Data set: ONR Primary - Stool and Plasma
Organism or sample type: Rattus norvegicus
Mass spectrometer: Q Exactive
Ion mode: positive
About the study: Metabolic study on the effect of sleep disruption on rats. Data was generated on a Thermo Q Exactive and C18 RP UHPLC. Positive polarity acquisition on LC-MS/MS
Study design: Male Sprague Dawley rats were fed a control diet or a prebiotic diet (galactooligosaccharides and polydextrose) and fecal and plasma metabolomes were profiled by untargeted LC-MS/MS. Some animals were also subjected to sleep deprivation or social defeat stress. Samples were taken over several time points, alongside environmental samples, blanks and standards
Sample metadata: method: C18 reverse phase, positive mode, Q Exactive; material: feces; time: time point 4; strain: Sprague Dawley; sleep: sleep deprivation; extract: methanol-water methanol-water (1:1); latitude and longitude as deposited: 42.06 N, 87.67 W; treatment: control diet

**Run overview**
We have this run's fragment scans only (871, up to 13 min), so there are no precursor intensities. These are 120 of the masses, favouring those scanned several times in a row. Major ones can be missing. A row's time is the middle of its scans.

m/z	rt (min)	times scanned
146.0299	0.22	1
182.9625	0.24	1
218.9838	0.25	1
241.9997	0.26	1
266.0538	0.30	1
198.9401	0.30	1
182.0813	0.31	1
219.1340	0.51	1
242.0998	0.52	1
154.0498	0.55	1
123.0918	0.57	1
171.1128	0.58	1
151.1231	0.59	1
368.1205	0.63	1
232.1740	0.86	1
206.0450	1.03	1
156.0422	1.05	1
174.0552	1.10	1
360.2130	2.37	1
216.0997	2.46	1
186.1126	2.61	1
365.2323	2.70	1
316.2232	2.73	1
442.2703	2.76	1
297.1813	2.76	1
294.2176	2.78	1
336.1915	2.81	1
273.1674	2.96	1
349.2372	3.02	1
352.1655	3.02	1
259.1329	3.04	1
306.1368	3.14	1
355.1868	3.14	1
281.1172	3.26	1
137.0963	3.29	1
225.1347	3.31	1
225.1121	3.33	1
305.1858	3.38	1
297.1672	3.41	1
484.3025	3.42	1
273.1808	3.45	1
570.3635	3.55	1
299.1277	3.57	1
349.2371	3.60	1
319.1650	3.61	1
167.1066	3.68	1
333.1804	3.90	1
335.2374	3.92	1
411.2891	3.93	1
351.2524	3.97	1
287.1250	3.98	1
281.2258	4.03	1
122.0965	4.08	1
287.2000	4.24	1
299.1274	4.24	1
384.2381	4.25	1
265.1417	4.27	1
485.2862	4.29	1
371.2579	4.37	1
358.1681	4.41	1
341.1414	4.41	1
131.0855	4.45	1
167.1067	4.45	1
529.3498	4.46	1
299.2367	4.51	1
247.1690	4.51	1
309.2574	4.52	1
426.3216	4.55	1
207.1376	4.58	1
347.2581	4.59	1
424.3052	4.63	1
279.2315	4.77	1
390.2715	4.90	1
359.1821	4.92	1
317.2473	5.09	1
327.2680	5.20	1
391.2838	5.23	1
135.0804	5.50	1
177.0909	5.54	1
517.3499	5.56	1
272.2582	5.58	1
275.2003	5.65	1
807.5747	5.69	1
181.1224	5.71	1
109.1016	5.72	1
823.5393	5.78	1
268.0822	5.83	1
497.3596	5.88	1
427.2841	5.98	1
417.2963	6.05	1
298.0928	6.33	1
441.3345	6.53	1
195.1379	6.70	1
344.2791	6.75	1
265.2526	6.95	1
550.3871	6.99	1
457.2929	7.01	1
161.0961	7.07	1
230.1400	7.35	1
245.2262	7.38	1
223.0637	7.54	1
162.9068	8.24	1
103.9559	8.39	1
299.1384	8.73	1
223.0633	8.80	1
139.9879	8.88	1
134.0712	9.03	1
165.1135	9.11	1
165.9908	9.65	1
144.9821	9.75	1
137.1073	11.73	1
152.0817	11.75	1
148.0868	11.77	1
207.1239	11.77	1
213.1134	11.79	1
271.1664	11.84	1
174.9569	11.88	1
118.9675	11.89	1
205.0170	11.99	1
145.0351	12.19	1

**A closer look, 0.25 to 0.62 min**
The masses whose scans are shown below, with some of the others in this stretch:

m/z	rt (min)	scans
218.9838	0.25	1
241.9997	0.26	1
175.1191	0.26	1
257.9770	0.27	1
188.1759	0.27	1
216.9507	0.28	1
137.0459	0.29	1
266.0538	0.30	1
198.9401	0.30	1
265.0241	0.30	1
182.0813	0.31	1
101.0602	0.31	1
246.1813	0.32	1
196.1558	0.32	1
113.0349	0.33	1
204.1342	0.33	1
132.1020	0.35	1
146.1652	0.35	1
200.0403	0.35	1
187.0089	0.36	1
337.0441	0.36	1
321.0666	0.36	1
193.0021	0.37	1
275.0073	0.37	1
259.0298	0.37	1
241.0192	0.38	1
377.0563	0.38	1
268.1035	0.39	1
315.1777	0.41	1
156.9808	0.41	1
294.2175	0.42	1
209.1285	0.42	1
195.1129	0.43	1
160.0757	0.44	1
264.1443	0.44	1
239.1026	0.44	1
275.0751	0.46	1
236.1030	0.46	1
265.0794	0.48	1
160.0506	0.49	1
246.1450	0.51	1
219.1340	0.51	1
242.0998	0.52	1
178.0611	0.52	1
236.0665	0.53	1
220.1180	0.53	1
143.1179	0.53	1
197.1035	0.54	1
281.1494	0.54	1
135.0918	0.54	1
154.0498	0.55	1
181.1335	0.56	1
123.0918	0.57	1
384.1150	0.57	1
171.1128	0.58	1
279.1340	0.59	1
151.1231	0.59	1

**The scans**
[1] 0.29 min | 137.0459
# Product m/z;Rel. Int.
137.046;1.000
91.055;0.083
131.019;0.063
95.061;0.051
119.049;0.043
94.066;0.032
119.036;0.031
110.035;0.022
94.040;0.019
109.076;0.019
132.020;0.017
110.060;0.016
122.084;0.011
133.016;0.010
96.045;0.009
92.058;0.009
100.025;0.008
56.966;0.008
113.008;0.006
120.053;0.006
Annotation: The ion is C5H5N4O+.

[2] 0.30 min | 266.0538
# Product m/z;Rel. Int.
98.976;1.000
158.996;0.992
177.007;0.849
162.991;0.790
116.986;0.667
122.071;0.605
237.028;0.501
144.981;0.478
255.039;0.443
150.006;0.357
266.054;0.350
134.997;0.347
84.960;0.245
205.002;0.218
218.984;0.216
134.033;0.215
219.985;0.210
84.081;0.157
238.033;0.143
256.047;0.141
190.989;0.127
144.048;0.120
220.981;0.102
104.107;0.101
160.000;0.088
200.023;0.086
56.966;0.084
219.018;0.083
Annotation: Ion C9H13KN3O4+, likely [M+K]+ of C9H13N3O4; structure open.
Structure candidates for C9H13N3O4 [M+K]+, most likely first:
  Deoxycytidine, N=c1ccn(C2CC(O)C(CO)O2)c(O)n1: 0.28
  other: 0.72
Fragment ions:
  266.054 precursor
  237.028 C8H10KN2O4+ (loss of CH3N)
  205.002 C7H6KN2O3+ (loss of C2H7NO)
  200.023 C8H7KN3O+
  177.007 C6H6KN2O2+ (loss of C3H7NO2)
  162.991 C5H4KN2O2+
  158.996 C6H4KN2O+
  150.006 C4H5KN3O+
  134.997 C4H4KN2O+
  122.071 C6H8N3+
  84.081 C5H10N+

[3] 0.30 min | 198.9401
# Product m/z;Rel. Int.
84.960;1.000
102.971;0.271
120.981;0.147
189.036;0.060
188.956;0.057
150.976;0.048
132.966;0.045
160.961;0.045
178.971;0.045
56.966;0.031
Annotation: Reads as inorganic or metal-containing ion.

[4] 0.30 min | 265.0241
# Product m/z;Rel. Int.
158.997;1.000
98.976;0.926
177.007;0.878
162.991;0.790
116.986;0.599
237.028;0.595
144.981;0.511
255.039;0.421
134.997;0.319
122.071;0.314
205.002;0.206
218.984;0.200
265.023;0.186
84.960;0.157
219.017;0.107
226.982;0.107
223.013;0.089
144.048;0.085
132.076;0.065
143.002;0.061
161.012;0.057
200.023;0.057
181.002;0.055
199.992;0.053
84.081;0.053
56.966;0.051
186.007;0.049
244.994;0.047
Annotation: Probably not a sample metabolite as such: calcium adduct ion, CaC7H13O8+.

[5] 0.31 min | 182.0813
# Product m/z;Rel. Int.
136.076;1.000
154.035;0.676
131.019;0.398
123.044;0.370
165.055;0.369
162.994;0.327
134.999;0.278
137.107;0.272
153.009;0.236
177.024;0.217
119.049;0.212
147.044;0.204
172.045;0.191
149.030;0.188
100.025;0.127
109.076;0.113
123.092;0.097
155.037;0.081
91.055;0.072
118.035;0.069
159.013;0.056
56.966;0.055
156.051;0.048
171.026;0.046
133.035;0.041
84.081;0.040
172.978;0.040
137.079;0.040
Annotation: [M+H]+ of C9H11NO3, probably Tyrosine, NC(Cc1ccc(O)cc1)C(=O)O. Much of the strong signal is not assigned to this ion.

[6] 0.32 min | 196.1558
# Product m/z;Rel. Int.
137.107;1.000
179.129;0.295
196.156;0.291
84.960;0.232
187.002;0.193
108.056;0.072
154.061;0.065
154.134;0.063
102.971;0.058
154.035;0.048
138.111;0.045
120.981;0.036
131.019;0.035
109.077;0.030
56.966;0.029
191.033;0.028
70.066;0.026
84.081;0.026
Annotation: Ion C9H18N5+, likely [M+H]+ of C9H17N5; structure open.
Fragment ions:
  196.156 precursor
  179.129 C9H15N4+ (loss of NH3)
  154.134 C8H16N3+ (loss of CH2N2)
  137.107 C8H13N2+ (loss of CH5N3)
  108.056 C5H6N3+ (loss of C4H12N2)

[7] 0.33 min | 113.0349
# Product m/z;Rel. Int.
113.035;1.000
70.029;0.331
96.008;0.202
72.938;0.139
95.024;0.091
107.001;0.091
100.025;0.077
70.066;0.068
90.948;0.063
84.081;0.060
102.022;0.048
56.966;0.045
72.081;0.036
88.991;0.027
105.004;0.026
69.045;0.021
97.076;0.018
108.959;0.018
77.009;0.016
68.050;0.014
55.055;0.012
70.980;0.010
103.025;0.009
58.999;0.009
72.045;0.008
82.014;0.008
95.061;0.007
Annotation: [M+H]+ of C4H4N2O2, probably Uracil, O=c1cc[nH]c(=O)[nH]1.

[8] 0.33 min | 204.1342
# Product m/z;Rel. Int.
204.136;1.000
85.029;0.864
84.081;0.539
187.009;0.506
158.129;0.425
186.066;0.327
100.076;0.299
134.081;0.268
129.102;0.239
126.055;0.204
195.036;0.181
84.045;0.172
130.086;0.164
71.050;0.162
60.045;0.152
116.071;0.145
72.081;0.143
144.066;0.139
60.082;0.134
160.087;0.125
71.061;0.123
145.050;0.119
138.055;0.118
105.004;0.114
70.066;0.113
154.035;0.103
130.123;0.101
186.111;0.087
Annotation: Precursor loses CH2O2 to 158.129, C2H5NO2 to 129.102. By mass alone: 158.129 C7H16N3O+, 144.066 C6H10NO3+, 134.081 C5H12NO3+, 130.123 C7H16NO+, 130.086 C6H12NO2+, 129.102 C6H13N2O+, 116.071 C5H10NO2+, 100.076 C5H10NO+, 85.029 C4H5O2+, 84.081 C5H10N+, 84.045 C4H6NO+, 72.081 C4H10N+, 71.061 C3H7N2+, 71.050 C4H7O+, 70.066 C4H8N+. Possible markers: 85.029 (the acylcarnitine marker), 84.081 (lysine or pipecolate immonium), 84.045 (glutamate or glutamine fragment).

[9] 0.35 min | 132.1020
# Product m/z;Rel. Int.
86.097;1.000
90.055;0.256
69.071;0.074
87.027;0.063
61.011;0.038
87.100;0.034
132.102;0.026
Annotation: [M+H]+ of C6H13NO2; a weak lead is Leucine, CC(C)CC(N)C(=O)O or something close to it. Class: Carboxylic acids and derivatives.
Fragment ions:
  132.102 precursor
  90.055 C3H8NO2+ (loss of C3H6)
  86.097 C5H12N+ (loss of CH2O2)
  69.071 C5H9+ (loss of CH5NO2)

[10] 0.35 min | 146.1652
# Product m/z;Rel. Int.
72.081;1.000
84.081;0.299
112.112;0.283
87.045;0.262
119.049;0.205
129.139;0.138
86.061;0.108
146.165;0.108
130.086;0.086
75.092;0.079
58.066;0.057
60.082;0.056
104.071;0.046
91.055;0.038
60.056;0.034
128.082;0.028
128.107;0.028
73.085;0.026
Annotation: spermidine, NCCCCNCCCN; C7H19N3, [M+H]+. No standard was run.

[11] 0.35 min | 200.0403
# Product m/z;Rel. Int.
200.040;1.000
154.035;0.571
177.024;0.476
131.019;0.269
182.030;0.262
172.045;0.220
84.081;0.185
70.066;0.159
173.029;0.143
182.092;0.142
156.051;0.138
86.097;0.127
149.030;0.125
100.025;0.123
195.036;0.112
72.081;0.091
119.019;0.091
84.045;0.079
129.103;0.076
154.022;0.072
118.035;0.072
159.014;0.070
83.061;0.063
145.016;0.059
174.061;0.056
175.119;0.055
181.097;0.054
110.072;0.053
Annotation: Precursor loses H2O to 182.030, HCN to 173.029, CO to 172.045, CH2O2 to 154.035.

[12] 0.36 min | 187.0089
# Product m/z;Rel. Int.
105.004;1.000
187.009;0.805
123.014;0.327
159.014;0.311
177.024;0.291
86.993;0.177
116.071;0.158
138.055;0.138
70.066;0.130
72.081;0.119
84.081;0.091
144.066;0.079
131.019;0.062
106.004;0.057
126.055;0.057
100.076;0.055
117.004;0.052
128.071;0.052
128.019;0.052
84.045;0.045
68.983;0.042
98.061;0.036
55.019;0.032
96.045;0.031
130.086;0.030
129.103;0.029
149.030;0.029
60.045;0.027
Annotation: Precursor loses CO to 159.014.

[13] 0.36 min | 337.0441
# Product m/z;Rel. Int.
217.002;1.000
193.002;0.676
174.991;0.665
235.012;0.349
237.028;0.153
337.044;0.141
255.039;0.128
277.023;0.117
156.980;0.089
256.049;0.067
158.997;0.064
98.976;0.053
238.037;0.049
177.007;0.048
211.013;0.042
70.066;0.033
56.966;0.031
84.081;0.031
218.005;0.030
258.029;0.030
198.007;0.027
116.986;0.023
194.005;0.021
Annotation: Reads as metal adduct ion.

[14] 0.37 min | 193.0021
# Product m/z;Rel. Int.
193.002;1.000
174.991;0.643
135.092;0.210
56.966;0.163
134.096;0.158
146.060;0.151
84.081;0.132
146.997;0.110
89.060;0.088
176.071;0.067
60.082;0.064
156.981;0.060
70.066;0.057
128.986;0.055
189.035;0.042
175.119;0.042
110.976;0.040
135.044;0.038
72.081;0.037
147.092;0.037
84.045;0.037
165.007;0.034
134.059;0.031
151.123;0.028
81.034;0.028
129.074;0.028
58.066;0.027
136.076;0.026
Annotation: Probably not a sample metabolite as such: calcium adduct ion, CaC4H9O6+. A better scan would help confirm this.

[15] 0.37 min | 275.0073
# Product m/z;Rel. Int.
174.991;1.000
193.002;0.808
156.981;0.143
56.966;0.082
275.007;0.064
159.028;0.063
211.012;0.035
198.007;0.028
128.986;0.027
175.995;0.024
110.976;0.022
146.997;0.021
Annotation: Reads as metal adduct ion. A better scan would help confirm this.

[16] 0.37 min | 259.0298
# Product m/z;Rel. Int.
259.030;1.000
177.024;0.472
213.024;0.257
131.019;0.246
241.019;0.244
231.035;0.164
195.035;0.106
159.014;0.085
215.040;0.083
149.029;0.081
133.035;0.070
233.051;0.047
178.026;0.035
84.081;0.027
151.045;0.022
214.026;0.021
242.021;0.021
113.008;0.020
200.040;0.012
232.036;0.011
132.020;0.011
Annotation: Precursor loses H2O to 241.019, CO to 231.035, CO2 to 215.040, CH2O2 to 213.024.

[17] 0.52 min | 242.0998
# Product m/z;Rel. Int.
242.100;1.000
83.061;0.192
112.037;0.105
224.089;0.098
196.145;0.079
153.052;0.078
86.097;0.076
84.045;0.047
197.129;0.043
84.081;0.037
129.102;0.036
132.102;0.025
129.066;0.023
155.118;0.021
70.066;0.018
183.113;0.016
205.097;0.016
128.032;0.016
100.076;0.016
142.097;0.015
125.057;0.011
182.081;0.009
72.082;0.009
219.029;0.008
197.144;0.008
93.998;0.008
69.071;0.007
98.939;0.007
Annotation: [M+Na]+ of C9H17NO5, probably pantothenic acid, CC(C)(CO)C(O)C(=O)NCCC(=O)O. Class: Organooxygen compounds.
Structure candidates for C9H17NO5 [M+Na]+, most likely first:
  pantothenic acid, CC(C)(CO)C(O)C(=O)NCCC(=O)O: 0.86
  other: 0.14
Fragment ions:
  242.100 precursor
  224.089 C9H15NNaO4+ (loss of H2O)
  182.081 C9H12NO3+
  153.052 C6H10NaO3+ (loss of C3H7NO2)
  132.102 C6H14NO2+
  128.032 C3H7NNaO3+
  125.057 C5H10NaO2+
  112.037 C3H7NNaO2+
  100.076 C5H10NO+
  86.097 C5H12N+
  84.081 C5H10N+
  84.045 C4H6NO+
  72.082 C4H10N+
  70.066 C4H8N+

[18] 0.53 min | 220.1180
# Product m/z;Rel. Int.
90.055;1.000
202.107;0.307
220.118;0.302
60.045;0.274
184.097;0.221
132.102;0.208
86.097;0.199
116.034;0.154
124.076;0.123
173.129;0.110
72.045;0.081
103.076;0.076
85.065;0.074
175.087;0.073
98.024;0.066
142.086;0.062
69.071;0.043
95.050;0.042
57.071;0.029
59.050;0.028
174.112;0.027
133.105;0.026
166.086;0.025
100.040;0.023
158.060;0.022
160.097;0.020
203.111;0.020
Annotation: Appears at about the same time as scan 17, and the two masses fit one molecule, C9H17NO5, as [M+Na]+ there and [M+H]+ here. Tentative: pantothenic acid (C9H17NO5, [M+H]+), CC(C)(CO)C(O)C(=O)NCCC(=O)O, or a close isomer. Belongs to Organooxygen compounds.
Fragment ions:
  220.118 precursor
  202.107 C9H16NO4+ (loss of H2O)
  184.097 C9H14NO3+ (loss of 2 H2O)
  174.112 C8H16NO3+ (loss of CH2O2)
  166.086 C9H12NO2+ (loss of 3 H2O)
  160.097 C7H14NO3+ (loss of C2H4O2)
  142.086 C7H12NO2+ (loss of C2H6O3)
  124.076 C7H10NO+
  116.034 C4H6NO3+
  103.076 C5H11O2+
  100.040 C4H6NO2+
  98.024 C4H4NO2+
  95.050 C6H7O+
  90.055 C3H8NO2+
  86.097 C5H12N+
  85.065 C5H9O+
  72.045 C3H6NO+
  69.071 C5H9+
  59.050 C3H7O+
  57.071 C4H9+

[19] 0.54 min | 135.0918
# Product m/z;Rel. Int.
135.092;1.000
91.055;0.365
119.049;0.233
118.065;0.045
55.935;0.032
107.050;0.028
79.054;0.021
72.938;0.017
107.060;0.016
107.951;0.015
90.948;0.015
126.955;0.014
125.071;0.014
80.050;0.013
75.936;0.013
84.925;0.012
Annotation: The ion is C8H11N2+.
Fragment ions:
  135.092 precursor
  118.065 C8H8N+ (loss of NH3)
  107.060 C6H7N2+ (loss of C2H4)
  91.055 C7H7+ (loss of CH4N2)
  79.054 C6H7+ (loss of C2H4N2)

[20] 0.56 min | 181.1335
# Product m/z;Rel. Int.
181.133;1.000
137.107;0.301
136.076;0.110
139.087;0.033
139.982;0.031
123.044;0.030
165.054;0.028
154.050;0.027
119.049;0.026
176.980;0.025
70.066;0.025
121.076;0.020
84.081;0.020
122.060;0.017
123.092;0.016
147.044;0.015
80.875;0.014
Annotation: The ion is C10H17N2O+.
Fragment ions:
  181.133 precursor
  139.087 C7H11N2O+ (loss of C3H6)
  137.107 C8H13N2+ (loss of C2H4O)
  136.076 C8H10NO+ (loss of C2H7N)
  123.092 C7H11N2+ (loss of C3H6O)
  122.060 C7H8NO+ (loss of C3H9N)
  121.076 C7H9N2+ (loss of C3H8O)
  84.081 C5H10N+ (loss of C5H7NO)
  70.066 C4H8N+

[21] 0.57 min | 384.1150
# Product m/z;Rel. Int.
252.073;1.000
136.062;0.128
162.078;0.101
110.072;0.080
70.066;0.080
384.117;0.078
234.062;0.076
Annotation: S-N6-succinyladenosine, O=C(O)CC(Nc1ncnc2c1ncn2C1OC(CO)C(O)C1O)C(=O)O; C14H17N5O8, [M+H]+. No standard was run. Class: Purine nucleosides.
Structure candidates for C14H17N5O8 [M+H]+, most likely first:
  S-N6-succinyladenosine, O=C(O)CC(Nc1ncnc2c1ncn2C1OC(CO)C(O)C1O)C(=O)O: 0.93
  other: 0.07
Fragment ions:
  384.117 precursor
  252.073 C9H10N5O4+ (piece *n1cnc2c(NC(CC(=O)O)C(=O)O)ncnc21)
  162.078 C7H8N5+
  136.062 C5H6N5+ protonated adenine
  110.072 C5H8N3+
  70.066 C4H8N+

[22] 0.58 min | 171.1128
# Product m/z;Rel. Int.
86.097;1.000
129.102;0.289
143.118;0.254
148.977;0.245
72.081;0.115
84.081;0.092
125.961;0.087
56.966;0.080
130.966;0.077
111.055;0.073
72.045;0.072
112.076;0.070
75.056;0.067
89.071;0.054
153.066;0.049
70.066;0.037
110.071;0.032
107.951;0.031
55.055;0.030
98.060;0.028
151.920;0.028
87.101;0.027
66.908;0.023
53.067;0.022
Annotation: The ion is C8H15N2O2+.
Structure candidates for C8H14N2O2 [M+H]+, most likely first:
  2-methyl-5-propan-2-yl-2,5-dihydropyrazine-3,6-diol, CC1N=C(O)C(C(C)C)N=C1O: 0.06
  3-(2-methylpropyl)piperazine-2,5-dione, CC(C)CC1NC(=O)CNC1=O: 0.04
  other: 0.90
Fragment ions:
  143.118 C7H15N2O+ (loss of CO)
  129.102 C6H13N2O+ (loss of C2H2O)
  112.076 C6H10NO+ (loss of C2H5NO)
  111.055 C5H7N2O+ (loss of C3H8O)
  89.071 C3H9N2O+ (loss of C5H6O)
  86.097 C5H12N+ (loss of C3H3NO2)
  84.081 C5H10N+ (loss of C3H5NO2)
  75.056 C2H7N2O+ (loss of C6H8O)
  72.081 C4H10N+ (loss of C4H5NO2)
  72.045 C3H6NO+ (loss of C5H9NO)

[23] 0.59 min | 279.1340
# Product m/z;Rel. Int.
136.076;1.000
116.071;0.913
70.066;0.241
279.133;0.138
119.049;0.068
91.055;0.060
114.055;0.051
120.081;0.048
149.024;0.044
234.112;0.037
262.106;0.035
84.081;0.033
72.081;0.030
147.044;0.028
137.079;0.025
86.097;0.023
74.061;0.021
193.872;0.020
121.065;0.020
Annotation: tyrosyl-proline, C14H18N2O4, [M+H]+, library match (level 2). SMILES C(=O)(C(N)Cc1ccc(O)cc1)N1CCCC1C(=O)O A positional isomer or stereoisomer could give the same spectrum. Class: Organic acids and derivatives / Carboxylic acids and derivatives.
Fragment ions:
  279.133 precursor
  149.024 C8H5O3+
  147.044 C9H7O2+
  136.076 C8H10NO+ tyrosine immonium
  121.065 C8H9O+
  120.081 C8H10N+ phenylalanine immonium
  119.049 C8H7O+
  116.071 C5H10NO2+ (piece *N1CCCC1C(=O)O)
  114.055 C5H8NO2+ (piece *N1CCCC1C(=O)O)
  91.055 C7H7+ benzyl/tropylium
  86.097 C5H12N+
  84.081 C5H10N+
  72.081 C4H10N+
  70.066 C4H8N+ pyrrolinium (proline/pyrrolidine immonium)

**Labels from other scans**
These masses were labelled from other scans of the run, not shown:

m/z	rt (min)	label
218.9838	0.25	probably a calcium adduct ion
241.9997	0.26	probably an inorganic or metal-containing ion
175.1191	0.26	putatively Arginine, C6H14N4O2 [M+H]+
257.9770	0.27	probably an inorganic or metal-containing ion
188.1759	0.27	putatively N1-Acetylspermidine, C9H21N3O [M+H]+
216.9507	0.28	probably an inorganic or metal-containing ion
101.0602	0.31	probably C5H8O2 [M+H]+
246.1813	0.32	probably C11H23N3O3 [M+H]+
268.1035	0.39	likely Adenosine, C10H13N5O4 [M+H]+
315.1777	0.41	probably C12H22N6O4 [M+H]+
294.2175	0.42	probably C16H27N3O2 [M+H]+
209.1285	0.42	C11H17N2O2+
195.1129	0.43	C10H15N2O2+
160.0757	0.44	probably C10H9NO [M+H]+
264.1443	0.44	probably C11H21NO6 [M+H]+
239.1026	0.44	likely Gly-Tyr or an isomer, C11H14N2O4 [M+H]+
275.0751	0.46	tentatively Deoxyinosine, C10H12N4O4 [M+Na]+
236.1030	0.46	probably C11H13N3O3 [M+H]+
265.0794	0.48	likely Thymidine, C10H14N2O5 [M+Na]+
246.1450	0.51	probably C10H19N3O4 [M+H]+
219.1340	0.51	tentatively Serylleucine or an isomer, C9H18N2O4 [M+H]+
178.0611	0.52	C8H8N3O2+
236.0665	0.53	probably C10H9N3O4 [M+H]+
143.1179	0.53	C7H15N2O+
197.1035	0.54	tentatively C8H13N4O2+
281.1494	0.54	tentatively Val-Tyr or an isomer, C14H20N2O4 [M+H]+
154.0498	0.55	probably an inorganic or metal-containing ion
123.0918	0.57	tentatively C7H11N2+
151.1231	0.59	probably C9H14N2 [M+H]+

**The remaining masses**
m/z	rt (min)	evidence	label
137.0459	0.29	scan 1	probably C5H5N4O+
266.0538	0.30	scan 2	probably C9H13N3O4 [M+K]+
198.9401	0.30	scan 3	probably an inorganic or metal-containing ion
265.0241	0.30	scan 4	probably a calcium adduct ion
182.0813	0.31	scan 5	likely Tyrosine, C9H11NO3 [M+H]+ (the spectrum may be mixed)
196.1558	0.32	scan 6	probably C9H17N5 [M+H]+
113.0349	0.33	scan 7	likely Uracil, C4H4N2O2 [M+H]+
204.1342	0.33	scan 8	unknown
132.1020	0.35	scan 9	tentatively Leucine or an isomer, C6H13NO2 [M+H]+
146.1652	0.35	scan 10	likely spermidine, C7H19N3 [M+H]+
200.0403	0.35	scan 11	unknown
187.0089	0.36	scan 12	unknown
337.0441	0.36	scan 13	probably a metal adduct ion
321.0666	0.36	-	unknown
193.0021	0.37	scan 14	probably a calcium adduct ion
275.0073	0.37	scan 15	probably a metal adduct ion
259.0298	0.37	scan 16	unknown
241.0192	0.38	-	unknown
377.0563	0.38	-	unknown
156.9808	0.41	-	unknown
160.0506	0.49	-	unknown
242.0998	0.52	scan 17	likely pantothenic acid, C9H17NO5 [M+Na]+
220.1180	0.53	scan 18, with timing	probably [M+H]+ of the molecule that gives 242.0998 (likely pantothenic acid)
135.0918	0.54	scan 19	C8H11N2+
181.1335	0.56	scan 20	C10H17N2O+
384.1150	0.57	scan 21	S-N6-succinyladenosine, C14H17N5O8 [M+H]+
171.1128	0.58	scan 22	C8H15N2O2+
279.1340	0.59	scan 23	putatively tyrosyl-proline, C14H18N2O4 [M+H]+

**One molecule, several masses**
- At 0.52 min, 2 masses probably come from one molecule, likely pantothenic acid (C9H17NO5): 242.0998 [M+Na]+ and 220.1180 [M+H]+.